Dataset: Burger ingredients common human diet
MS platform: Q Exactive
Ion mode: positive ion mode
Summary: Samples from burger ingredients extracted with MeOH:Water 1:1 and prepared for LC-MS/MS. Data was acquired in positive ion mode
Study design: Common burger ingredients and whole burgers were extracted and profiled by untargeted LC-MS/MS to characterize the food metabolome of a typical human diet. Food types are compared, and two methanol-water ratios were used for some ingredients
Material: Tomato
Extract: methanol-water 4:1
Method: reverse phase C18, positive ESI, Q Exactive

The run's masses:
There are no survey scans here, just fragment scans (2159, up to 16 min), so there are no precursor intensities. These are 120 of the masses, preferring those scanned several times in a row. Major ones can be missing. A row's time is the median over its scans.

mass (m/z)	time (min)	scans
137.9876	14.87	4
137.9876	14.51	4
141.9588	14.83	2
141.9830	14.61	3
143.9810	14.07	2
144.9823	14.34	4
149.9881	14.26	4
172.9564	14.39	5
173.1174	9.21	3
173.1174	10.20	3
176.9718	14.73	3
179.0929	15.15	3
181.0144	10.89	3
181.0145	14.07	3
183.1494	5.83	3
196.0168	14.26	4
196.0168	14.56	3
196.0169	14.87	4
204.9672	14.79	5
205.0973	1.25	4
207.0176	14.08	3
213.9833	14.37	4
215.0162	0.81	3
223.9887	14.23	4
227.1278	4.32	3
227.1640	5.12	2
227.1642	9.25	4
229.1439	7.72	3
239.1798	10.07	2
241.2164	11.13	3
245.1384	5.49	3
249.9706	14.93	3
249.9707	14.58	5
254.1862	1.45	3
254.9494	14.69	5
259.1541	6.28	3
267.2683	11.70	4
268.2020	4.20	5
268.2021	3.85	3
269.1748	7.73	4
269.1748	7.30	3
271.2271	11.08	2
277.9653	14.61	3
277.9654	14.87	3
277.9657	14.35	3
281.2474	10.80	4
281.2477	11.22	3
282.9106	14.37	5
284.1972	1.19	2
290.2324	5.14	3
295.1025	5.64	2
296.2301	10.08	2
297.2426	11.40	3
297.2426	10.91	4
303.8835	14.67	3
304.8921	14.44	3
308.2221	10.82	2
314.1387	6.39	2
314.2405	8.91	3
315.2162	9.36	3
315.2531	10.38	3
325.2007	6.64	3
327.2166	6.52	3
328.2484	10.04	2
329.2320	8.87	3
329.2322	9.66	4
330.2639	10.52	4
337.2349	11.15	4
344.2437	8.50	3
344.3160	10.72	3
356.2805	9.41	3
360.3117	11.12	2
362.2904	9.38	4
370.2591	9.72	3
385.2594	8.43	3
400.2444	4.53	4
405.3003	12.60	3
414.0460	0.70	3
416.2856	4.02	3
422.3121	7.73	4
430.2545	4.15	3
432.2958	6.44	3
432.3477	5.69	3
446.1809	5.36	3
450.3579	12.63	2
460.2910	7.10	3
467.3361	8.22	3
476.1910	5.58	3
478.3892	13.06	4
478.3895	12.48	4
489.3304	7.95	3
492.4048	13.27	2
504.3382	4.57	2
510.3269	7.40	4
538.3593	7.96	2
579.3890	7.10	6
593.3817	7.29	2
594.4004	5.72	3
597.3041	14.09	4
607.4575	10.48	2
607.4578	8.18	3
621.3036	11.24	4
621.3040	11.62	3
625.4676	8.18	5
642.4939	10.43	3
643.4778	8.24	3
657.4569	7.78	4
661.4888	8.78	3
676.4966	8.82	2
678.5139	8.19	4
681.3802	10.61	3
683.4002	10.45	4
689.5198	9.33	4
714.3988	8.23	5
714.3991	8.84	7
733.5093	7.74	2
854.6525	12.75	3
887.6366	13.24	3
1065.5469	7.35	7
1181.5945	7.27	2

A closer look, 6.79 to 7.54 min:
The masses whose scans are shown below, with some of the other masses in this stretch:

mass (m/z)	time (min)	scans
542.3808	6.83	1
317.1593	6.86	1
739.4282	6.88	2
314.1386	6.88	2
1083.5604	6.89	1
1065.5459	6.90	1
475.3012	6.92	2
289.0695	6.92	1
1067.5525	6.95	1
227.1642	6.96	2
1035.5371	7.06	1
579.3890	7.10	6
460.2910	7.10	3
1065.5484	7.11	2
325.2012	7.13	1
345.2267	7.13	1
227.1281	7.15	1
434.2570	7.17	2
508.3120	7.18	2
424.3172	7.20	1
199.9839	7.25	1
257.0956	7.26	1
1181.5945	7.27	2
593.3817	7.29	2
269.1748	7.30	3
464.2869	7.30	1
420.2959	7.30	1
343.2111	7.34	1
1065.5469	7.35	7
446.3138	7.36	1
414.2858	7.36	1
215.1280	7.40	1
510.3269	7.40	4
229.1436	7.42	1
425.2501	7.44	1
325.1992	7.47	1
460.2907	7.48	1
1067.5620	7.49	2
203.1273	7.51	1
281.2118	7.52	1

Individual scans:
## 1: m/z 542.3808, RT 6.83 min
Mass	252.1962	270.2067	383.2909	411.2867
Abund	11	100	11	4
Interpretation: Candidate ion formulas, none certain: C28H52N3O7+ 0.18.

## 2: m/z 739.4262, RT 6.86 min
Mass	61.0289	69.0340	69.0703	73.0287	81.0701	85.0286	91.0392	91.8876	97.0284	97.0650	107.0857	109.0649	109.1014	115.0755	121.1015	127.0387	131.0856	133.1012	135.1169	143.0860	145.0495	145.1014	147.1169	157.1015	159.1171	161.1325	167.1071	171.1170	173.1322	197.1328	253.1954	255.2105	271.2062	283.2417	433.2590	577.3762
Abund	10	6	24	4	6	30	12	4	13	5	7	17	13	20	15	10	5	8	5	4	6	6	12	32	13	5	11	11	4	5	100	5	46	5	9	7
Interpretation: Likely formula C39H62O13 ([M+H]+, ion C39H63O13+). Confidence 0.86. Likely class: Steroids and steroid derivatives.
Fragment ions:
  577.3762 C33H53O8+
  433.2590 C25H37O6+
  283.2417 C21H31+
  271.2062 C19H27O+
  255.2105 C19H27+
  253.1954 C19H25+
  197.1328 C15H17+
  173.1322 C13H17+
  171.1170 C13H15+
  167.1071 C10H15O2+
  161.1325 C12H17+
  159.1171 C12H15+
  157.1015 C12H13+
  147.1169 C11H15+
  145.1014 C11H13+
  145.0495 C6H9O4+
  143.0860 C11H11+
  135.1169 C10H15+
  131.0856 C10H11+
  127.0387 C6H7O3+
  115.0755 C6H11O2+
  109.1014 C8H13+
  109.0649 C7H9O+
  107.0857 C8H11+
  97.0650 C6H9O+
  97.0284 C5H5O2+
  91.0392 C3H7O3+
  85.0286 C4H5O2+
  81.0701 C6H9+
  73.0287 C3H5O2+
  69.0703 C5H9+
  69.0340 C4H5O+
  61.0289 C2H5O2+
Candidates, with the chance of each:
  Melongoside F, CC1CCC2(OC1)OC1CC3C4CC=C5CC(OC6OC(CO)C(O)C(O)C6OC6OC(CO)C(O)C(O)C6O)CCC5(C)C4CCC3(C)C1C2C as [M+H]+, p=10%
  Funkioside C, CC1CCC2(OC1)OC1CC3C4CC=C5CC(OC6OC(CO)C(OC7OC(CO)C(O)C(O)C7O)C(O)C6O)CCC5(C)C4CCC3(C)C1C2C as [M+H]+, p=5%
  CC(CCC1(O)OC2CC3C4CC=C5CC(OC6OC(CO)C(O)C(O)C6O)CCC5(C)C4CCC3(C)C2C1C)COC1OC(CO)C(O)C(O)C1O as [M+H-H2O]+, p=5%
  something else, p=80%

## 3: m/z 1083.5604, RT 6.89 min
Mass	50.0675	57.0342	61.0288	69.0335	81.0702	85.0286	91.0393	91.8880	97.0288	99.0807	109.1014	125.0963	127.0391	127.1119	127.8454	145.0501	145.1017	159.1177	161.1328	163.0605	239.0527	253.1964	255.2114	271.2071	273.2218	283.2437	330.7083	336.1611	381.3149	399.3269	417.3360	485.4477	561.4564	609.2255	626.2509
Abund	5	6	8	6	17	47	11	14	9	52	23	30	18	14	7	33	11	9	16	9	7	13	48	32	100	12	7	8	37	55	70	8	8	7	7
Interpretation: [M+H]+ of C51H86O24; a weak lead is CC(CCC1(O)OC2CC3C4CCC5CC(OC6OC(CO)C(OC7OC(CO)C(O)C(O)C7O)C(O)C6OC6OC(CO)C(O)C(O)C6O)CCC5(C)C4CCC3(C)C2C1C)COC1OC(CO)C(O)C(O)C1O or something close to it. Confidence 0.52. Likely class: Steroids and steroid derivatives.
Fragment ions:
  609.2255 C22H41O19+
  417.3360 C27H45O3+
  399.3269 C27H43O2+
  381.3149 C27H41O+
  273.2218 C19H29O+
  255.2114 C19H27+
  253.1964 C19H25+
  163.0605 C6H11O5+
  161.1328 C12H17+
  159.1177 C12H15+
  145.1017 C11H13+
  145.0501 C6H9O4+
  127.1119 C8H15O+
  127.0391 C6H7O3+
  125.0963 C8H13O+
  109.1014 C8H13+
  99.0807 C6H11O+
  97.0288 C5H5O2+
  91.0393 C3H7O3+
  85.0286 C4H5O2+
  81.0702 C6H9+
  69.0335 C4H5O+
  61.0288 C2H5O2+
  57.0342 C3H5O+
Candidates for C51H86O24 [M+H]+, with the chance of each:
  CC(CCC1(O)OC2CC3C4CCC5CC(OC6OC(CO)C(OC7OC(CO)C(O)C(O)C7O)C(O)C6OC6OC(CO)C(O)C(O)C6O)CCC5(C)C4CCC3(C)C2C1C)COC1OC(CO)C(O)C(O)C1O, p=14%
  something else, p=86%

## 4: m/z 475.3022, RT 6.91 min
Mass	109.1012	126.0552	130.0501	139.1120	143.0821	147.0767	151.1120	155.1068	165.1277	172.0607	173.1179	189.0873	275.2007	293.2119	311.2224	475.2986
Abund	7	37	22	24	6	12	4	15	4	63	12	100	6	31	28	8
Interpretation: By mass alone: 173.1179 C9H17O3+, 172.0607 C7H10NO4+, 155.1068 C9H15O2+, 147.0767 C5H11N2O3+, 143.0821 C6H11N2O2+, 139.1120 C9H15O+, 130.0501 C5H8NO3+, 126.0552 C6H8NO2+, 109.1012 C8H13+.

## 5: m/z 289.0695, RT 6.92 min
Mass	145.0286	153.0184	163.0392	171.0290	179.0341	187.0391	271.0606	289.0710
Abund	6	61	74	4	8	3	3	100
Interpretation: Likely Eriodictyol, O=C1CC(c2ccc(O)c(O)c2)Oc2cc(O)cc(O)c21 or a close isomer (C15H12O6, [M+H]+). Confidence 0.89. Likely class: Linear 1,3-diarylpropanoids.
Fragment ions:
  289.0710 C15H13O6+ precursor
  271.0606 C15H11O5+ (H2O lost)
  187.0391 C11H7O3+
  179.0341 C9H7O4+
  171.0290 C7H7O5+
  163.0392 C9H7O3+
  153.0184 C7H5O4+
  145.0286 C9H5O2+
Candidates for C15H12O6 [M+H]+, with the chance of each:
  Eriodictyol, O=C1CC(c2ccc(O)c(O)c2)Oc2cc(O)cc(O)c21, p=47%
  2',3,4,4',6'-pentahydroxychalcone, O=C(C=Cc1ccc(O)c(O)c1)c1c(O)cc(O)cc1O, p=22%
  something else, p=31%

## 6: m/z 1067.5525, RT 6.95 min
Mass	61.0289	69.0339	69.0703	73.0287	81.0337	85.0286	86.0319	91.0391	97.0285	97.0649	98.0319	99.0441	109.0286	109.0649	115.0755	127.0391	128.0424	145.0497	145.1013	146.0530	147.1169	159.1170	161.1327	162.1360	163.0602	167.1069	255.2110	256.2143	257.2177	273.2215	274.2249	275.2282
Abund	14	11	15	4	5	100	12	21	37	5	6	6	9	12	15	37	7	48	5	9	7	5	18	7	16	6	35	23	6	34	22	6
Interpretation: Best ion formula, uncertain: C51H85O23+. The selected precursor is its M+2 isotope peak. Confidence 0.75.

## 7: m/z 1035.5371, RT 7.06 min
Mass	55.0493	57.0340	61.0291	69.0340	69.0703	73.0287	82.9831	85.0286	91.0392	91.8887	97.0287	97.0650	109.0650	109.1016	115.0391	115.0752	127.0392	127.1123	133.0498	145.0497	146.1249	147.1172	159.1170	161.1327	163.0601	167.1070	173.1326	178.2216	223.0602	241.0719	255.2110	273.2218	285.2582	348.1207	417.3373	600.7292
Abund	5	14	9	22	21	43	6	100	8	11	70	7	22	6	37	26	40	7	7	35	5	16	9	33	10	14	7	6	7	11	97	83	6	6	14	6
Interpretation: [M+H]+ of C50H82O22; a weak lead is Degalactotigonin, CC1CCC2(OC1)OC1CC3C4CCC5CC(OC6OC(CO)C(OC7OC(CO)C(O)C(OC8OCC(O)C(O)C8O)C7OC7OC(CO)C(O)C(O)C7O)C(O)C6O)CCC5(C)C4CCC3(C)C1C2C or something close to it. Confidence 0.52. Likely class: Steroids and steroid derivatives.
Fragment ions:
  417.3373 C27H45O3+
  285.2582 C21H33+
  273.2218 C19H29O+
  255.2110 C19H27+
  241.0719 C11H13O6+
  223.0602 C11H11O5+
  173.1326 C13H17+
  167.1070 C10H15O2+
  163.0601 C6H11O5+
  161.1327 C12H17+
  159.1170 C12H15+
  147.1172 C11H15+
  145.0497 C6H9O4+
  133.0498 C5H9O4+
  127.1123 C8H15O+
  127.0392 C6H7O3+
  115.0752 C6H11O2+
  115.0391 C5H7O3+
  109.1016 C8H13+
  109.0650 C7H9O+
  97.0650 C6H9O+
  97.0287 C5H5O2+
  91.0392 C3H7O3+
  85.0286 C4H5O2+
  73.0287 C3H5O2+
  69.0703 C5H9+
  69.0340 C4H5O+
  61.0291 C2H5O2+
  57.0340 C3H5O+

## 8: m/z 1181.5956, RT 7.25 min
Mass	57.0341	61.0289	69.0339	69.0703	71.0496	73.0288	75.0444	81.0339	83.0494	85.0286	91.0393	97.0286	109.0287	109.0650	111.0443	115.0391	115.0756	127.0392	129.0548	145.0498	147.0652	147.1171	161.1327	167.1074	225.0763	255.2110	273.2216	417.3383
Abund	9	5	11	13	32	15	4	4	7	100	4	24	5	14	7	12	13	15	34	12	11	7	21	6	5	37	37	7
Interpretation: [M+H]+ of C56H92O26; a weak lead is CC1CCC2(OC1)OC1CC3C4CCC5CC(OC6OC(CO)C(OC7OC(CO)C(O)C(OC8OCC(O)C(O)C8O)C7OC7OC(CO)C(O)C(O)C7O)C(O)C6OC6OC(C)C(O)C(O)C6O)CCC5(C)C4CCC3(C)C1C2C or something close to it. Confidence 0.53. Likely class: Steroids and steroid derivatives.
Fragment ions:
  417.3383 C27H45O3+
  273.2216 C19H29O+
  255.2110 C19H27+
  225.0763 C11H13O5+
  167.1074 C10H15O2+
  161.1327 C12H17+
  147.1171 C11H15+
  147.0652 C6H11O4+
  145.0498 C6H9O4+
  129.0548 C6H9O3+
  127.0392 C6H7O3+
  115.0756 C6H11O2+
  115.0391 C5H7O3+
  111.0443 C6H7O2+
  109.0650 C7H9O+
  109.0287 C6H5O2+
  97.0286 C5H5O2+
  91.0393 C3H7O3+
  85.0286 C4H5O2+
  83.0494 C5H7O+
  81.0339 C5H5O+
  75.0444 C3H7O2+
  73.0288 C3H5O2+
  71.0496 C4H7O+
  69.0703 C5H9+
  69.0339 C4H5O+
  61.0289 C2H5O2+
  57.0341 C3H5O+

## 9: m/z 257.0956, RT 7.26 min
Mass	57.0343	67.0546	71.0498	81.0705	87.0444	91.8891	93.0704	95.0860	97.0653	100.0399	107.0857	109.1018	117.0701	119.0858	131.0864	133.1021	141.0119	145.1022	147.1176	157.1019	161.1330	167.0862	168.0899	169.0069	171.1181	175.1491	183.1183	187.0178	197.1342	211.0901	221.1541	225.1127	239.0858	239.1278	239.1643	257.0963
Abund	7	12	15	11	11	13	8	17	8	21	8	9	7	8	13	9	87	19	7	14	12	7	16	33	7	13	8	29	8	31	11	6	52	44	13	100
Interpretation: Best ion formula, uncertain: C11H17N2O3S+. Confidence 0.69.
Fragment ions:
  257.0963 C11H17N2O3S+ precursor
  239.0858 C11H15N2O2S+ (H2O lost)
  211.0901 C10H15N2OS+ (CH2O2 lost)
  187.0178 C6H7N2O3S+ (C5H10 lost)
  169.0069 C6H5N2O2S+ (C5H12O lost)
  168.0899 C8H12N2O2+•
  141.0119 C5H5N2OS+
  131.0864 C10H11+
  119.0858 C9H11+
  117.0701 C9H9+
  109.1018 C8H13+
  107.0857 C8H11+
  100.0399 C4H6NO2+
  97.0653 C6H9O+
  95.0860 C7H11+
  93.0704 C7H9+
  87.0444 C4H7O2+
  81.0705 C6H9+
  71.0498 C4H7O+
  67.0546 C5H7+
  57.0343 C3H5O+

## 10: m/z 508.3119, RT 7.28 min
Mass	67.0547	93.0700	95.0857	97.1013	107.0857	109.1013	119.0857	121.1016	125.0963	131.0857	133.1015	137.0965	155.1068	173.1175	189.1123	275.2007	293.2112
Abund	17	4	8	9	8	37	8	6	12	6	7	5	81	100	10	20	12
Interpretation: Best ion formula, uncertain: C24H46NO10+. Confidence 0.78.
Fragment ions:
  275.2007 C18H27O2+
  189.1123 C9H17O4+
  173.1175 C9H17O3+
  155.1068 C9H15O2+
  137.0965 C9H13O+
  131.0857 C10H11+
  125.0963 C8H13O+
  119.0857 C9H11+
  109.1013 C8H13+
  107.0857 C8H11+
  97.1013 C7H13+
  95.0857 C7H11+
  93.0700 C7H9+
  67.0547 C5H7+

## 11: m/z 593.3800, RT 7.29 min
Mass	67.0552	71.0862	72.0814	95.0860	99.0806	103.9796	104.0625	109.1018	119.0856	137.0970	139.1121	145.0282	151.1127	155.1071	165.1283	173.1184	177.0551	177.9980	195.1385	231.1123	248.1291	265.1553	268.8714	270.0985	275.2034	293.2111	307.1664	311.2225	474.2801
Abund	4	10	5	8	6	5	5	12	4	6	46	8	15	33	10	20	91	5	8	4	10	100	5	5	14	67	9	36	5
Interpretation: By mass alone: 155.1071 C9H15O2+, 139.1121 C9H15O+, 109.1018 C8H13+, 99.0806 C6H11O+, 95.0860 C7H11+, 72.0814 C4H10N+, 71.0862 C5H11+.

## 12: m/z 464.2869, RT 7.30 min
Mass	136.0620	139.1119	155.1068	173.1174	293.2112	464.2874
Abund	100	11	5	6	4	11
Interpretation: Likely formula C23H37N5O5 ([M+H]+, ion C23H38N5O5+). Confidence 0.72.
Fragment ions:
  464.2874 C23H38N5O5+ precursor
  293.2112 C18H29O3+
  173.1174 C9H17O3+
  155.1068 C9H15O2+
  139.1119 C9H15O+
  136.0620 C5H6N5+

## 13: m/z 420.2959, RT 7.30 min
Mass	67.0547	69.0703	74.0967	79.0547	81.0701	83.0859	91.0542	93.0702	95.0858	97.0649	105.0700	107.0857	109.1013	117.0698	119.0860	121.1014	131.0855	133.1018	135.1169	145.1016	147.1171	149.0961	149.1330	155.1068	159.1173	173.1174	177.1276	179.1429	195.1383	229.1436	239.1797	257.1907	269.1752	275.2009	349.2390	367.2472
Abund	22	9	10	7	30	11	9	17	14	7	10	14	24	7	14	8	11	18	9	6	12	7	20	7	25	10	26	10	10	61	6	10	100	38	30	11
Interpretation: Likely formula C21H38O7 ([M+NH4]+, ion C21H42NO7+). Confidence 0.81.
Fragment ions:
  367.2472 C21H35O5+ (2 H2O + NH3 lost)
  349.2390 C21H33O4+
  275.2009 C18H27O2+
  257.1907 C18H25O+
  229.1436 C12H21O4+
  195.1383 C12H19O2+
  179.1429 C12H19O+
  177.1276 C12H17O+
  173.1174 C9H17O3+
  159.1173 C12H15+
  155.1068 C9H15O2+
  149.1330 C11H17+
  149.0961 C10H13O+
  147.1171 C11H15+
  145.1016 C11H13+
  135.1169 C10H15+
  131.0855 C10H11+
  119.0860 C9H11+
  117.0698 C9H9+
  109.1013 C8H13+
  107.0857 C8H11+
  105.0700 C8H9+
  97.0649 C6H9O+
  95.0858 C7H11+
  93.0702 C7H9+
  91.0542 C7H7+
  83.0859 C6H11+
  81.0701 C6H9+
  79.0547 C6H7+
  69.0703 C5H9+
  67.0547 C5H7+

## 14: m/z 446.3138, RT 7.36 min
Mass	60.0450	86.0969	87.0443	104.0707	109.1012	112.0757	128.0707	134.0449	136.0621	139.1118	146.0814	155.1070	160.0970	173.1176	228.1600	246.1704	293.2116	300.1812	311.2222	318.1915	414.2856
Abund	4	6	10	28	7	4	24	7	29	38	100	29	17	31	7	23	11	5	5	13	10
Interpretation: By mass alone: 173.1176 C9H17O3+, 160.0970 C7H14NO3+, 155.1070 C9H15O2+, 146.0814 C6H12NO3+, 139.1118 C9H15O+, 136.0621 C5H6N5+, 128.0707 C6H10NO2+, 109.1012 C8H13+, 104.0707 C4H10NO2+, 87.0443 C4H7O2+, 86.0969 C5H12N+.

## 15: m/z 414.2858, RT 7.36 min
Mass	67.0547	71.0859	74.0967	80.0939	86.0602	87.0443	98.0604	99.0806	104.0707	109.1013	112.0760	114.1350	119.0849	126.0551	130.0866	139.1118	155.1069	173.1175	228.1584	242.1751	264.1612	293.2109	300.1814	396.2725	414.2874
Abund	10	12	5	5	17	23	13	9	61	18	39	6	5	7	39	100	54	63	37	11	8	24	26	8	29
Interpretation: Candidate ion formulas, none certain: C22H40NO6+ 0.90. The first would be C22H39NO6 as [M+H]+. Assuming C22H40NO6+: assigned ions: 300.1814 C15H26NO5+, 293.2109 C18H29O3+, 242.1751 C13H24NO3+, 173.1175 C9H17O3+, 155.1069 C9H15O2+, 139.1118 C9H15O+, 130.0866 C6H12NO2+, 126.0551 C6H8NO2+, 119.0849 C9H11+, 112.0760 C6H10NO+, 109.1013 C8H13+, 104.0707 C4H10NO2+, 99.0806 C6H11O+, 98.0604 C5H8NO+, 87.0443 C4H7O2+, 86.0602 C4H8NO+, 74.0967 C4H12N+, 71.0859 C5H11+, 67.0547 C5H7+.

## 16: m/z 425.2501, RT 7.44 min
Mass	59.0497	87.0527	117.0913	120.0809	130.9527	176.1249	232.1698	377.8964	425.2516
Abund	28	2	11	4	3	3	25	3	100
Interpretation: Candidate ion formulas, none certain: C18H37N2O9+ 0.08. By mass alone: 120.0809 C8H10N+, 117.0913 C6H13O2+, 59.0497 C3H7O+.

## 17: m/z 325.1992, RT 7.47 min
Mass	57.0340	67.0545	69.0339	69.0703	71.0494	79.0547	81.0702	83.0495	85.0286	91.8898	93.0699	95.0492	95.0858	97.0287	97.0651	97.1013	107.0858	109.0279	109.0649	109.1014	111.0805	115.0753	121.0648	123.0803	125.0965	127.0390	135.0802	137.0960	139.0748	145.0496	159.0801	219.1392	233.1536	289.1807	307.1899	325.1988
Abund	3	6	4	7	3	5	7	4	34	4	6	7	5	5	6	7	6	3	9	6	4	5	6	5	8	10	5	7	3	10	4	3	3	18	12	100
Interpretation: Neutral losses: H2O to 307.1899. By mass alone: 137.0960 C9H13O+, 127.0390 C6H7O3+, 125.0965 C8H13O+, 123.0803 C8H11O+, 121.0648 C8H9O+, 115.0753 C6H11O2+, 111.0805 C7H11O+, 109.1014 C8H13+, 109.0649 C7H9O+, 107.0858 C8H11+, 97.1013 C7H13+, 97.0651 C6H9O+, 97.0287 C5H5O2+, 95.0858 C7H11+, 95.0492 C6H7O+, 93.0699 C7H9+, 85.0286 C4H5O2+, 83.0495 C5H7O+, 81.0702 C6H9+, 79.0547 C6H7+, 71.0494 C4H7O+, 69.0703 C5H9+, 69.0339 C4H5O+, 67.0545 C5H7+, 57.0340 C3H5O+.

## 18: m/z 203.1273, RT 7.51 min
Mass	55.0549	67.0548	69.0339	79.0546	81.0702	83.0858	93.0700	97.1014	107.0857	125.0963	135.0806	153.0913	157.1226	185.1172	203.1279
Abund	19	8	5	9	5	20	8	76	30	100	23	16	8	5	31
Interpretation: [M+H]+ of C10H18O4; best candidate, uncertain: COC(=O)CCCCCCCC(=O)O. Confidence 0.66.
Fragment ions:
  203.1279 C10H19O4+ precursor
  185.1172 C10H17O3+ (H2O lost)
  157.1226 C9H17O2+ (CH2O2 lost)
  153.0913 C9H13O2+
  135.0806 C9H11O+
  125.0963 C8H13O+ (C2H6O3 lost)
  107.0857 C8H11+
  97.1014 C7H13+
  93.0700 C7H9+
  83.0858 C6H11+
  81.0702 C6H9+
  79.0546 C6H7+
  69.0339 C4H5O+
  67.0548 C5H7+
  55.0549 C4H7+
Candidates for C10H18O4 [M+H]+, with the chance of each:
  COC(=O)CCCCCCCC(=O)O, p=66%
  Sebacic acid, O=C(O)CCCCCCCCC(=O)O, p=9%
  something else, p=25%

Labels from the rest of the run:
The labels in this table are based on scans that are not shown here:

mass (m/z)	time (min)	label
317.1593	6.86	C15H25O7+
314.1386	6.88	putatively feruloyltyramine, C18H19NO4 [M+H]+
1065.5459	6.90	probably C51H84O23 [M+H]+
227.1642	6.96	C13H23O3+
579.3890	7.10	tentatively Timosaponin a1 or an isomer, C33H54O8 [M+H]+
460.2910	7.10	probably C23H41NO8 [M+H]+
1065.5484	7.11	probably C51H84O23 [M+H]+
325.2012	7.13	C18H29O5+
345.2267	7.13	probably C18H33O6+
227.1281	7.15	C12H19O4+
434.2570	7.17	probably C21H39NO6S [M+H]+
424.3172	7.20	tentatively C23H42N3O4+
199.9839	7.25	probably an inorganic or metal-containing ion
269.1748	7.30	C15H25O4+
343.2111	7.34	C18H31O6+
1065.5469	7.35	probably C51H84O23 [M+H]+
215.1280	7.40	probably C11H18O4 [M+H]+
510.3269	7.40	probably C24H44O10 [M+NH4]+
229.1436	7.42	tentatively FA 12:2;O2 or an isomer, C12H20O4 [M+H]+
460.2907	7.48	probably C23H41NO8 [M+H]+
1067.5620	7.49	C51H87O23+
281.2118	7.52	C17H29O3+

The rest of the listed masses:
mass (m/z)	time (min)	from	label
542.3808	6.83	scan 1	unlabelled
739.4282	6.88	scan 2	probably C39H62O13 [M+H]+
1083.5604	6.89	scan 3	tentatively CC(CCC1(O)OC2CC3C4CCC5CC(OC6OC(CO)C(OC7OC(CO)C(O)C(O)C7O)C(O)C6OC6OC(CO)C(O)C(O)C6O)CCC5(C)C4CCC3(C)C2C1C)COC1OC(CO)C(O)C(O)C1O or an isomer, C51H86O24 [M+H]+
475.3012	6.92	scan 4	unlabelled
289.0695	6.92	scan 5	likely Eriodictyol or an isomer, C15H12O6 [M+H]+
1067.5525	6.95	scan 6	perhaps an isotope peak of C51H85O23+
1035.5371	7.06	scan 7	tentatively Degalactotigonin or an isomer, C50H82O22 [M+H]+
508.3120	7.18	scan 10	tentatively C24H46NO10+
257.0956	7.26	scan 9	tentatively C11H17N2O3S+
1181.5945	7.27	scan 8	tentatively CC1CCC2(OC1)OC1CC3C4CCC5CC(OC6OC(CO)C(OC7OC(CO)C(O)C(OC8OCC(O)C(O)C8O)C7OC7OC(CO)C(O)C(O)C7O)C(O)C6OC6OC(C)C(O)C(O)C6O)CCC5(C)C4CCC3(C)C1C2C or an isomer, C56H92O26 [M+H]+
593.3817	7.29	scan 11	unlabelled
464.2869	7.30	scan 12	probably C23H37N5O5 [M+H]+
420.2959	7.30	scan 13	probably C21H38O7 [M+NH4]+
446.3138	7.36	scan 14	unlabelled
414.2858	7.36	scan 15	unlabelled
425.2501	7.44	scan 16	unlabelled
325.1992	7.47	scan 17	unlabelled
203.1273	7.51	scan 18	tentatively COC(=O)CCCCCCCC(=O)O, C10H18O4 [M+H]+